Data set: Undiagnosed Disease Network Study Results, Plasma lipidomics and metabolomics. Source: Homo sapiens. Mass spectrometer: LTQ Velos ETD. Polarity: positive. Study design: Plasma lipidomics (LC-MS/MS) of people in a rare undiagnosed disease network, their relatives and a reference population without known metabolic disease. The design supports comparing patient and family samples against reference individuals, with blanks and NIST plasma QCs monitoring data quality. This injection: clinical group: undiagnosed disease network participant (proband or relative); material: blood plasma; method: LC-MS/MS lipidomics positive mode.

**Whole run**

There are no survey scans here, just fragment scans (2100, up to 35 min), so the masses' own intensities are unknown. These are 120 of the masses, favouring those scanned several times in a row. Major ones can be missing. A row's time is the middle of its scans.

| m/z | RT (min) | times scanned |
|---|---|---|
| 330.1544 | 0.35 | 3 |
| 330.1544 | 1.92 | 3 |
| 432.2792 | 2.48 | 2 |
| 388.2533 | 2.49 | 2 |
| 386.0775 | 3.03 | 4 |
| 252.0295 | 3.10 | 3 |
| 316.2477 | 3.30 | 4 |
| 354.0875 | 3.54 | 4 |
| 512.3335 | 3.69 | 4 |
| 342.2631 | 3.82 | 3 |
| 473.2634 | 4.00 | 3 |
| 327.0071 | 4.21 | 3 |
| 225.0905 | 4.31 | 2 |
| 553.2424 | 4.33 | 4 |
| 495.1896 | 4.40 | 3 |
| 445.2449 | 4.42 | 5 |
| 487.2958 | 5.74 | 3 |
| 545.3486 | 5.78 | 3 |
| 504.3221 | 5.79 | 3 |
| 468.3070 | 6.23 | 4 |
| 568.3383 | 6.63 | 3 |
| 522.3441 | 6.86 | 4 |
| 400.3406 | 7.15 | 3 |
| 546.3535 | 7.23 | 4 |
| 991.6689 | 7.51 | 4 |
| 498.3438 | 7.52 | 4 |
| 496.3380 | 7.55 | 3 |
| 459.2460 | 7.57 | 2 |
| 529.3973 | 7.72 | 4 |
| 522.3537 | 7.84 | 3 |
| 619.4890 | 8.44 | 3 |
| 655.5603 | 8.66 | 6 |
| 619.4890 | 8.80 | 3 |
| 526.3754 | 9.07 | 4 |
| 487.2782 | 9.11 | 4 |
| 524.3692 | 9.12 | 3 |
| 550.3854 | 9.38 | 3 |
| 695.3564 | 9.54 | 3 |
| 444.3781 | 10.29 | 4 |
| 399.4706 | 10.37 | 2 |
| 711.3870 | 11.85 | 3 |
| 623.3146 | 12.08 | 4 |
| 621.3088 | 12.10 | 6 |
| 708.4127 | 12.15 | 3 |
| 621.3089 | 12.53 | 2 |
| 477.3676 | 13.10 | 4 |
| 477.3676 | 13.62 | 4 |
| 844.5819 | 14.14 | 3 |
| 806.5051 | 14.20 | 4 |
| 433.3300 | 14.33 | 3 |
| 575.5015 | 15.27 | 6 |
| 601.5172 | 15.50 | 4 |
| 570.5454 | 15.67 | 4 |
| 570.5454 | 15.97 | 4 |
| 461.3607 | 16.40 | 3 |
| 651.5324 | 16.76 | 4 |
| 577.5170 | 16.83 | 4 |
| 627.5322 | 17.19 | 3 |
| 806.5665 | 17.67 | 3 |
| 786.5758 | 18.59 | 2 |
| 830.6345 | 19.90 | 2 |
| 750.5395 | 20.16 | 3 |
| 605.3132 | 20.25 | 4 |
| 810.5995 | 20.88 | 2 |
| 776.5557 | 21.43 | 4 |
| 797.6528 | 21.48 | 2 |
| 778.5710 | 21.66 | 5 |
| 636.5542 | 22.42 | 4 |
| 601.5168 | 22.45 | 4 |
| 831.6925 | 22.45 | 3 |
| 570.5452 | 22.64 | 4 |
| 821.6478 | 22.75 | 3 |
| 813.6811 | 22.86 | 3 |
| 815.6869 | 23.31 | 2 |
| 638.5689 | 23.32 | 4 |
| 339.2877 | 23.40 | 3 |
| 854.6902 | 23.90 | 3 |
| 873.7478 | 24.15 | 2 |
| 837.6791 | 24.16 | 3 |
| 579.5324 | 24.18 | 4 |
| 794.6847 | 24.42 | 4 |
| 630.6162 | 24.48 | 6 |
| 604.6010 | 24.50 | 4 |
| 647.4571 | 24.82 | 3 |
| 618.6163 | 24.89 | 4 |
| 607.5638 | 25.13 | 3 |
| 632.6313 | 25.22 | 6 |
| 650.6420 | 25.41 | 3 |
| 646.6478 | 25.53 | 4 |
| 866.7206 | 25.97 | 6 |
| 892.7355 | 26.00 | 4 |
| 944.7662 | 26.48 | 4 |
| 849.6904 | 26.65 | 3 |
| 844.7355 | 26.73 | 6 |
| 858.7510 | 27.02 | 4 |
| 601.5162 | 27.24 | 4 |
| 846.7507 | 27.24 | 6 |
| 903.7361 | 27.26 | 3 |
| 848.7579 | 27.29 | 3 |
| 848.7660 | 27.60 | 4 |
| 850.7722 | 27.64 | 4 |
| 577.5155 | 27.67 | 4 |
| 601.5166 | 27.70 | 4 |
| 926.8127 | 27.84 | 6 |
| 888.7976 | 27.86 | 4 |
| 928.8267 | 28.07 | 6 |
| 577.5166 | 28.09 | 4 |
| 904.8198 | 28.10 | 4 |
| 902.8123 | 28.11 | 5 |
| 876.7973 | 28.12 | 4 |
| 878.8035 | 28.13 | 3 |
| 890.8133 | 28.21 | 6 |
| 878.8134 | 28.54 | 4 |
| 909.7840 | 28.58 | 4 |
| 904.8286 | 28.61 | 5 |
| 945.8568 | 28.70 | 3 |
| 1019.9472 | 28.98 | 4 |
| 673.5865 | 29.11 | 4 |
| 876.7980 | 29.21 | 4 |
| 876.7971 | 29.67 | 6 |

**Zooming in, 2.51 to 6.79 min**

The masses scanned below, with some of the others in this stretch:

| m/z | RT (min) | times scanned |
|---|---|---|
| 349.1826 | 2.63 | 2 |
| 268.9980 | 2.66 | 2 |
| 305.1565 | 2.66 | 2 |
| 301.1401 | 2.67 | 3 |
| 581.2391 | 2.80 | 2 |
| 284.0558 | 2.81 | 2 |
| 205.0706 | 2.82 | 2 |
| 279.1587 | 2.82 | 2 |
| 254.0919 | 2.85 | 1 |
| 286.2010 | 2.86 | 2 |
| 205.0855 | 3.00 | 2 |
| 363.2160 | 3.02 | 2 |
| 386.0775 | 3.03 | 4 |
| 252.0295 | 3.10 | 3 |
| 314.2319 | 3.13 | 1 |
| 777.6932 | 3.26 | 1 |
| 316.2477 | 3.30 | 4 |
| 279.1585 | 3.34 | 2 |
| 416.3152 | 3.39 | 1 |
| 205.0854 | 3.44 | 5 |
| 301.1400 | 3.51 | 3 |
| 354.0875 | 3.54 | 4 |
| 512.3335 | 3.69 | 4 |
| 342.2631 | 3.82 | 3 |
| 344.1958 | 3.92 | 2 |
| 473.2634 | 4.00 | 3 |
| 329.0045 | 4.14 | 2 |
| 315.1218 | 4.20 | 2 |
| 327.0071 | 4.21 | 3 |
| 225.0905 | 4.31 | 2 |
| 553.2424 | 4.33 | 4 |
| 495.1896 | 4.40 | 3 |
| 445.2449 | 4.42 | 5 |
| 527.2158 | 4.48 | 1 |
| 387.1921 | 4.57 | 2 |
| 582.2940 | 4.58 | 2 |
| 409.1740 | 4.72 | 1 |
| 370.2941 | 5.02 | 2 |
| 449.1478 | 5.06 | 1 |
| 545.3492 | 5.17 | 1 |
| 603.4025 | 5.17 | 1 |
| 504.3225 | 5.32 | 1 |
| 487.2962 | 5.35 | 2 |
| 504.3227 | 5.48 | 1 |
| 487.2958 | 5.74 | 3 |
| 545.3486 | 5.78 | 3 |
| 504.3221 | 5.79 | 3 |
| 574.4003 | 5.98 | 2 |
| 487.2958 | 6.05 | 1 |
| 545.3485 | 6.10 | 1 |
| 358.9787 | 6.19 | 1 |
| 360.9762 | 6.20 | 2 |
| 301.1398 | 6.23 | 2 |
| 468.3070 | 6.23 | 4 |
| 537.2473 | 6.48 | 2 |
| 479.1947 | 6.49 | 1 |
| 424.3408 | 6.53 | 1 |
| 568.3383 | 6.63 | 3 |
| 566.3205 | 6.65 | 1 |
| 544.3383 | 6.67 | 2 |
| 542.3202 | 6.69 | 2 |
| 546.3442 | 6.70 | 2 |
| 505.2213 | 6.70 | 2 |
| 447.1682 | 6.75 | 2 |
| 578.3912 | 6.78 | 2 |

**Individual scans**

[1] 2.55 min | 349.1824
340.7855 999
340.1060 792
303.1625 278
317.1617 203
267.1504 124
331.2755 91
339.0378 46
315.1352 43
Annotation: Ion formula probably C14H30NaO8+. This ion alone may not settle the call.

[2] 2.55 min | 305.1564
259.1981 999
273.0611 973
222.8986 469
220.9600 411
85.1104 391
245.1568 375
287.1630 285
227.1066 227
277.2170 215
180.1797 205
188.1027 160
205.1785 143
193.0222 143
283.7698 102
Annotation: The ion is C12H26NaO7+. This ion alone may not settle the call.

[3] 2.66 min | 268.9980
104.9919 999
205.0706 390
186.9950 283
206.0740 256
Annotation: Ion formula probably C10H7Cl2N4O+. This scan alone may not settle the call. Much of the strong signal is not assigned to this ion.

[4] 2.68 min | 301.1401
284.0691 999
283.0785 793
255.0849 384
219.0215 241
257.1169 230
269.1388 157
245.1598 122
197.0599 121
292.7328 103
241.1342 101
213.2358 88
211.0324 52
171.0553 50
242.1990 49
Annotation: Ion formula probably C16H22NaO4+. This scan alone may not settle the call.

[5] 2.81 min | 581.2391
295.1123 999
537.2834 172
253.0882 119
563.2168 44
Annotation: Ion formula probably C33H33N4O6+. This scan alone may not settle the call.

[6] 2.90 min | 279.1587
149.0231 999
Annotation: C16H23O4+; most likely C16H22O4 as [M+H]+. No structure assigned.
Annotated peaks: 149.0231 C8H5O3+ loss of C8H18O

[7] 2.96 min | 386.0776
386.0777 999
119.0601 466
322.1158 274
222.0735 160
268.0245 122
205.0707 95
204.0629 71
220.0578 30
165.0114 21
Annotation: Likely Cc1c(OCC(F)(F)F)ccnc1CS(=O)(=O)c1nc2ccccc2[nH]1 (C16H14F3N3O3S, [M+H]+).
Structure candidates for C16H14F3N3O3S [M+H]+, most likely first: Cc1c(OCC(F)(F)F)ccnc1CS(=O)(=O)c1nc2ccccc2[nH]1: 86%; Cc1c(OCC(F)(F)F)cc[n+]([O-])c1CS(=O)c1nc2ccccc2[nH]1: 6%; other: 8%
Annotated peaks: 119.0601 C7H7N2+ (piece *c1nc2ccccc2[nH]1); 165.0114 C7H5N2OS+; 204.0629 C9H9F3NO+ (piece *Cc1nccc(OCC(F)(F)F)c1C); 205.0707 C9H10F3NO+•; 268.0245 C9H9F3NO3S+ (piece *S(=O)(=O)Cc1nccc(OCC(F)(F)F)c1C); 322.1158 C16H15F3N3O+ loss of O2S; 386.0777 C16H15F3N3O3S+ precursor

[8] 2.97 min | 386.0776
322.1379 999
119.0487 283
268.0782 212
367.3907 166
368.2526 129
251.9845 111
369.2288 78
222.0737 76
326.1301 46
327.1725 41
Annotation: The ion is C16H15F3N3O3S+. This scan alone may not settle the call.

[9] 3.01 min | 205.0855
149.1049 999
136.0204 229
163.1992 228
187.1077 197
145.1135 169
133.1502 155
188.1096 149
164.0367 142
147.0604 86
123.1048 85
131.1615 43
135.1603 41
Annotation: Ion formula probably C12H13O3+. This scan alone may not settle the call. Much of the strong signal is not assigned to this ion.

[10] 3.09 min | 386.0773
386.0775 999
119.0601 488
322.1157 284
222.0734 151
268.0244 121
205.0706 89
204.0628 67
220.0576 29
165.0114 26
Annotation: Likely Cc1c(OCC(F)(F)F)ccnc1CS(=O)(=O)c1nc2ccccc2[nH]1 (C16H14F3N3O3S, [M+H]+).
Structure candidates for C16H14F3N3O3S [M+H]+, most likely first: Cc1c(OCC(F)(F)F)ccnc1CS(=O)(=O)c1nc2ccccc2[nH]1: 86%; Cc1c(OCC(F)(F)F)cc[n+]([O-])c1CS(=O)c1nc2ccccc2[nH]1: 6%; other: 8%
Annotated peaks: 119.0601 C7H7N2+ (piece *c1nc2ccccc2[nH]1); 165.0114 C7H5N2OS+; 204.0628 C9H9F3NO+ (piece *Cc1nccc(OCC(F)(F)F)c1C); 205.0706 C9H10F3NO+•; 268.0244 C9H9F3NO3S+ (piece *S(=O)(=O)Cc1nccc(OCC(F)(F)F)c1C); 322.1157 C16H15F3N3O+ loss of O2S; 386.0775 C16H15F3N3O3S+ precursor

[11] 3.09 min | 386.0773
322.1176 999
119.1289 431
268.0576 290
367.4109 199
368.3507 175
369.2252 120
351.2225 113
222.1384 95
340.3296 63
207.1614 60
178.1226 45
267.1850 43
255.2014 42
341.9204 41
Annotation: The ion is C16H15F3N3O3S+. This scan alone may not settle the call.

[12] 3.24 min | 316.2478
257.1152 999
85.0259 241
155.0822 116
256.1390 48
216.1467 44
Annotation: The ion is C17H34NO4+. This scan alone may not settle the call. Much of the strong signal is not assigned to this ion.

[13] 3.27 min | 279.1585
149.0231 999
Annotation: C16H23O4+; most likely C16H22O4 as [M+H]+. No structure assigned. Likely class: Benzene and substituted derivatives.
Structure candidates for C16H22O4 [M+H]+, most likely first: Dibutyl phthalate, CCCCOC(=O)c1ccccc1C(=O)OCCCC: 27%; Octyl hydrogen phthalate, CCCCCCCCOC(=O)c1ccccc1C(=O)O: 4%; Diisobutyl phthalate, CC(C)COC(=O)c1ccccc1C(=O)OCC(C)C: 4%; other: 65%
Annotated peaks: 149.0231 C8H5O3+ loss of C8H18O

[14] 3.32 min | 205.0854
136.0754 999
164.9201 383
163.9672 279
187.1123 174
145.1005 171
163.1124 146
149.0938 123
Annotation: Ion formula probably C12H13O3+. This scan alone may not settle the call.

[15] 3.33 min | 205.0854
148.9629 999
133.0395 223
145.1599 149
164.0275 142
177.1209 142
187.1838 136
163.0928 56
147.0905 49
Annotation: Ion formula probably C12H13O3+. This scan alone may not settle the call. Much of the strong signal is not assigned to this ion.

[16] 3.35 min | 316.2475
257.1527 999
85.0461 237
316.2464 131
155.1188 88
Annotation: The ion is C17H34NO4+. This scan alone may not settle the call. Much of the strong signal is not assigned to this ion.

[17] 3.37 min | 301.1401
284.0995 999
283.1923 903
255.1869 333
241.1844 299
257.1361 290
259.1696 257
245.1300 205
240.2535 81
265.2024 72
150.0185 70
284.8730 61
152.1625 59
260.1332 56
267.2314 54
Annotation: The ion is C16H22NaO4+. This ion alone may not settle the call.

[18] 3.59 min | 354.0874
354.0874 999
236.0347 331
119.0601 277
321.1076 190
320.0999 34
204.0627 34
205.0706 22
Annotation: Likely Cc1c(OCC(F)(F)F)ccnc1CSc1nc2ccccc2[nH]1 (C16H14F3N3OS, [M+H]+).
Structure candidates for C16H14F3N3OS [M+H]+, most likely first: Cc1c(OCC(F)(F)F)ccnc1CSc1nc2ccccc2[nH]1: 81%; other: 19%
Annotated peaks: 119.0601 C7H7N2+ (piece *c1nc2ccccc2[nH]1); 204.0627 C9H9F3NO+ (piece *Cc1nccc(OCC(F)(F)F)c1C); 236.0347 C9H9F3NOS+ (piece *SCc1nccc(OCC(F)(F)F)c1C); 320.0999 C16H13F3N3O+ loss of H2S; 321.1076 C16H14F3N3O+•; 354.0874 C16H15F3N3OS+ precursor

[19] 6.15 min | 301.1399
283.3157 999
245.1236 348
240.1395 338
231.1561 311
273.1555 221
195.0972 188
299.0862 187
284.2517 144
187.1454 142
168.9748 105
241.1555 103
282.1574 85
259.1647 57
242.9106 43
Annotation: The ion is C16H22NaO4+. This ion alone may not settle the call.

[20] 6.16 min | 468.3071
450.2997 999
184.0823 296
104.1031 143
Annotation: The ion is C22H47NO7P+.

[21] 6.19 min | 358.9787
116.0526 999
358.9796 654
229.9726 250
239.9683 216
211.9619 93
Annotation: Reads as aluminium adduct ion (AlC15H8O7S+).

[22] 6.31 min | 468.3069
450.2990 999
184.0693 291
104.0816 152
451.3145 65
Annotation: Ion formula probably C22H47NO7P+.

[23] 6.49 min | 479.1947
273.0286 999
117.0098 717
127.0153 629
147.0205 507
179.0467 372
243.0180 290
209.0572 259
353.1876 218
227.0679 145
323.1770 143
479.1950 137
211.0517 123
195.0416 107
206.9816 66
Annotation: C21H37O8P2+; most likely C21H36O8P2 as [M+H]+. No structure assigned.
Structure candidates for C21H36O8P2 [M+H]+, most likely first: COP(=O)(OC)OCC1(CO)COP(Oc2ccc(C(C)(C)C)cc2C(C)(C)C)OC1 (in silico): 13%; other: 87%
Annotated peaks: 127.0153 C2H8O4P+; 147.0205 C5H8O3P+; 179.0467 C6H12O4P+; 195.0416 C6H12O5P+; 206.9816 C2H9O7P2+; 209.0572 C7H14O5P+; 211.0517 C10H12O3P+; 243.0180 C6H13O6P2+; 273.0286 C7H15O7P2+; 323.1770 C18H28O3P+ loss of C3H9O5P; 353.1876 C19H30O4P+ loss of C2H7O4P; 479.1950 C21H37O8P2+ precursor

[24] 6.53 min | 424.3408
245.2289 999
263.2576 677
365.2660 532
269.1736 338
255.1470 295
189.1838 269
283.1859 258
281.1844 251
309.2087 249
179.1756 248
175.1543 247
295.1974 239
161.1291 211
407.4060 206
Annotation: Ion formula probably C25H46NO4+.

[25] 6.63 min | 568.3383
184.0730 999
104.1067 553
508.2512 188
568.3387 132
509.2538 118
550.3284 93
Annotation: Tentatively the lipid LPC 22:6 (C30H50NO7P, [M+H]+).
Annotated peaks: 104.1067 C5H14NO+; 184.0730 C5H15NO4P+; 550.3284 C30H49NO6P+ loss of H2O; 568.3387 C30H51NO7P+ precursor

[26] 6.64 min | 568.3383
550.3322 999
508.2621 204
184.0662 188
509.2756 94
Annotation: Ion formula probably C30H51NO7P+. This scan alone may not settle the call.

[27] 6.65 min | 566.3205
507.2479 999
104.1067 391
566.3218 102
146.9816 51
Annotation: Likely the lipid LPC 20:4 (C28H50NO7P, [M+Na]+).
Annotated peaks: 104.1067 C5H14NO+; 146.9816 C2H5NaO4P+; 507.2479 C25H41NaO7P+ loss of C3H9N; 566.3218 C28H50NNaO7P+ precursor

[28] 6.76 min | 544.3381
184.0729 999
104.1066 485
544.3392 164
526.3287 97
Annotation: Comes out with scan 27, and together they fit one molecule, C28H50NO7P, as [M+Na]+ there and [M+H]+ here. [M+H]+ of LPC 20:4, C28H50NO7P (rule-based lipid annotation).
Annotated peaks: 104.1066 C5H14NO+; 184.0729 C5H15NO4P+; 526.3287 C28H49NO6P+ loss of H2O; 544.3392 C28H51NO7P+ precursor

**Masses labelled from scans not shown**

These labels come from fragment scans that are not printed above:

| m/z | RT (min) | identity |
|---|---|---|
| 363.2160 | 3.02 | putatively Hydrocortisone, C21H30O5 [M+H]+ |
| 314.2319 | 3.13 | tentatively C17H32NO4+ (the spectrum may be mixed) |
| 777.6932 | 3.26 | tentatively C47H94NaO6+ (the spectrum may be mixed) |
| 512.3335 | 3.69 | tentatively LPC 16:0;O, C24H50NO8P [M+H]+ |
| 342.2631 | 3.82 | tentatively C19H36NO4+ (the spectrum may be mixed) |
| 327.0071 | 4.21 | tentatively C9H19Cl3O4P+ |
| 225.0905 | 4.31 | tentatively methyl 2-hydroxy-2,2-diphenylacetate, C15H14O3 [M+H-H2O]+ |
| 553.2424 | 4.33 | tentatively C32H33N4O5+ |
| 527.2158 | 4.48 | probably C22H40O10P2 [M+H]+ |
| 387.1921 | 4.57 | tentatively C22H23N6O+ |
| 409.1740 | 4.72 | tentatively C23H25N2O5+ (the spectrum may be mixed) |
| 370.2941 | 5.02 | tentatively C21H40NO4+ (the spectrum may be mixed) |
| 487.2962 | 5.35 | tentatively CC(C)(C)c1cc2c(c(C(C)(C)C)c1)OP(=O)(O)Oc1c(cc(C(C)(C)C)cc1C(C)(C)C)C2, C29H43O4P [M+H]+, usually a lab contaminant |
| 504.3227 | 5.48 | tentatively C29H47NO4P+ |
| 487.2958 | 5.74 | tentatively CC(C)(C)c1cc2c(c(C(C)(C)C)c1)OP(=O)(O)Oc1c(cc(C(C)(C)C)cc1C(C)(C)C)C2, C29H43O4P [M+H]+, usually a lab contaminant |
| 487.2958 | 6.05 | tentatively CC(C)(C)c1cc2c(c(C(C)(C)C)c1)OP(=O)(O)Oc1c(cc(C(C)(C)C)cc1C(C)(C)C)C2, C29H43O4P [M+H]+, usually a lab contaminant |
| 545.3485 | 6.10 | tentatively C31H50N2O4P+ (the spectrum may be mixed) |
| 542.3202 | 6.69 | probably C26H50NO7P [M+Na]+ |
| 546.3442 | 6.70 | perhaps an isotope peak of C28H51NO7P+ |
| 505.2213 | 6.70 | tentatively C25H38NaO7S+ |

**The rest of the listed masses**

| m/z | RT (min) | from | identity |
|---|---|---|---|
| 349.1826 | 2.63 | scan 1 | tentatively C14H30NaO8+ |
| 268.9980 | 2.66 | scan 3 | tentatively C10H7Cl2N4O+ (the spectrum may be mixed) |
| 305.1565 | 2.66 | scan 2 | probably C12H26NaO7+ |
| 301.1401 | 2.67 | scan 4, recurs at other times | tentatively C16H22NaO4+ (perhaps background, or a peak's tail) |
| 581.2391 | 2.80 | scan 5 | tentatively C33H33N4O6+ |
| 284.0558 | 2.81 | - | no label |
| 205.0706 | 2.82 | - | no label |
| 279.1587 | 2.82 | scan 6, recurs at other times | probably C16H22O4 [M+H]+ (perhaps background, or a peak's tail) |
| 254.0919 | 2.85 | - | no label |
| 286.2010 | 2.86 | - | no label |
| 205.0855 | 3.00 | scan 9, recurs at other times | tentatively C12H13O3+ (the spectrum may be mixed) (perhaps background, or a peak's tail) |
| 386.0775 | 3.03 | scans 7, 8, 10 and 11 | likely Cc1c(OCC(F)(F)F)ccnc1CS(=O)(=O)c1nc2ccccc2[nH]1, C16H14F3N3O3S [M+H]+ |
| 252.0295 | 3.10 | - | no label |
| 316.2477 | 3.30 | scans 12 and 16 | probably C17H34NO4+ (the spectrum may be mixed) |
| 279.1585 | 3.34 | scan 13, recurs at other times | probably C16H22O4 [M+H]+ (perhaps background, or a peak's tail) |
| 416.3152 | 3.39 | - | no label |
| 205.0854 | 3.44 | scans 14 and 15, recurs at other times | tentatively C12H13O3+ (perhaps background, or a peak's tail) |
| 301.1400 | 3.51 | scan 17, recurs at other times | probably C16H22NaO4+ (perhaps background, or a peak's tail) |
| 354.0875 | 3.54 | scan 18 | likely Cc1c(OCC(F)(F)F)ccnc1CSc1nc2ccccc2[nH]1, C16H14F3N3OS [M+H]+ |
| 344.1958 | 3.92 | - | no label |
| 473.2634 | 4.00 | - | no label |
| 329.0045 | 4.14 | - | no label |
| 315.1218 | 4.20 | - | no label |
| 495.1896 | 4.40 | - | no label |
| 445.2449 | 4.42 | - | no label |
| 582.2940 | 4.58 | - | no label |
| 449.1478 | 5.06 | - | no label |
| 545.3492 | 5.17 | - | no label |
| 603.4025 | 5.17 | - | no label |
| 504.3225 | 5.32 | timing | probably [M+NH4]+ of the molecule that gives 487.2962 (C29H43O4P), usually a lab contaminant |
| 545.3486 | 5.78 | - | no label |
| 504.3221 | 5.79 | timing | probably [M+NH4]+ of the molecule that gives 487.2958 (C29H43O4P), usually a lab contaminant |
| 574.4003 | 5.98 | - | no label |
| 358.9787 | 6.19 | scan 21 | probably an aluminium adduct ion |
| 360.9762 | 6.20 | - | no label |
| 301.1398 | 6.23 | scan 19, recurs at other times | probably C16H22NaO4+ (perhaps background, or a peak's tail) |
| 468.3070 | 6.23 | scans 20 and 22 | probably C22H47NO7P+ |
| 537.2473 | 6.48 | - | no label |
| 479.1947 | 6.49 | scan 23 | probably C21H36O8P2 [M+H]+ |
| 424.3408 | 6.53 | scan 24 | tentatively C25H46NO4+ |
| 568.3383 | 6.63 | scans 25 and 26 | tentatively LPC 22:6, C30H50NO7P [M+H]+ |
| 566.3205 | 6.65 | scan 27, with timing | probably [M+Na]+ of the molecule that gives 544.3383 (LPC 20:4) |
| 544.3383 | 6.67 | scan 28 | LPC 20:4, C28H50NO7P [M+H]+ |
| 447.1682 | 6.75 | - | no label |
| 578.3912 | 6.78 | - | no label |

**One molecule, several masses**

- At 5.35 min, 2 masses probably come from one molecule, tentatively CC(C)(C)c1cc2c(c(C(C)(C)C)c1)OP(=O)(O)Oc1c(cc(C(C)(C)C)cc1C(C)(C)C)C2 (C29H43O4P), usually a lab contaminant: 487.2962 [M+H]+ and 504.3225 [M+NH4]+.
- At 5.74 min, 2 masses probably come from one molecule, tentatively CC(C)(C)c1cc2c(c(C(C)(C)C)c1)OP(=O)(O)Oc1c(cc(C(C)(C)C)cc1C(C)(C)C)C2 (C29H43O4P), usually a lab contaminant: 487.2958 [M+H]+ and 504.3221 [M+NH4]+.
- At 6.67 min, 2 masses probably come from one molecule, LPC 20:4 (C28H50NO7P): 544.3383 [M+H]+ and 566.3205 [M+Na]+.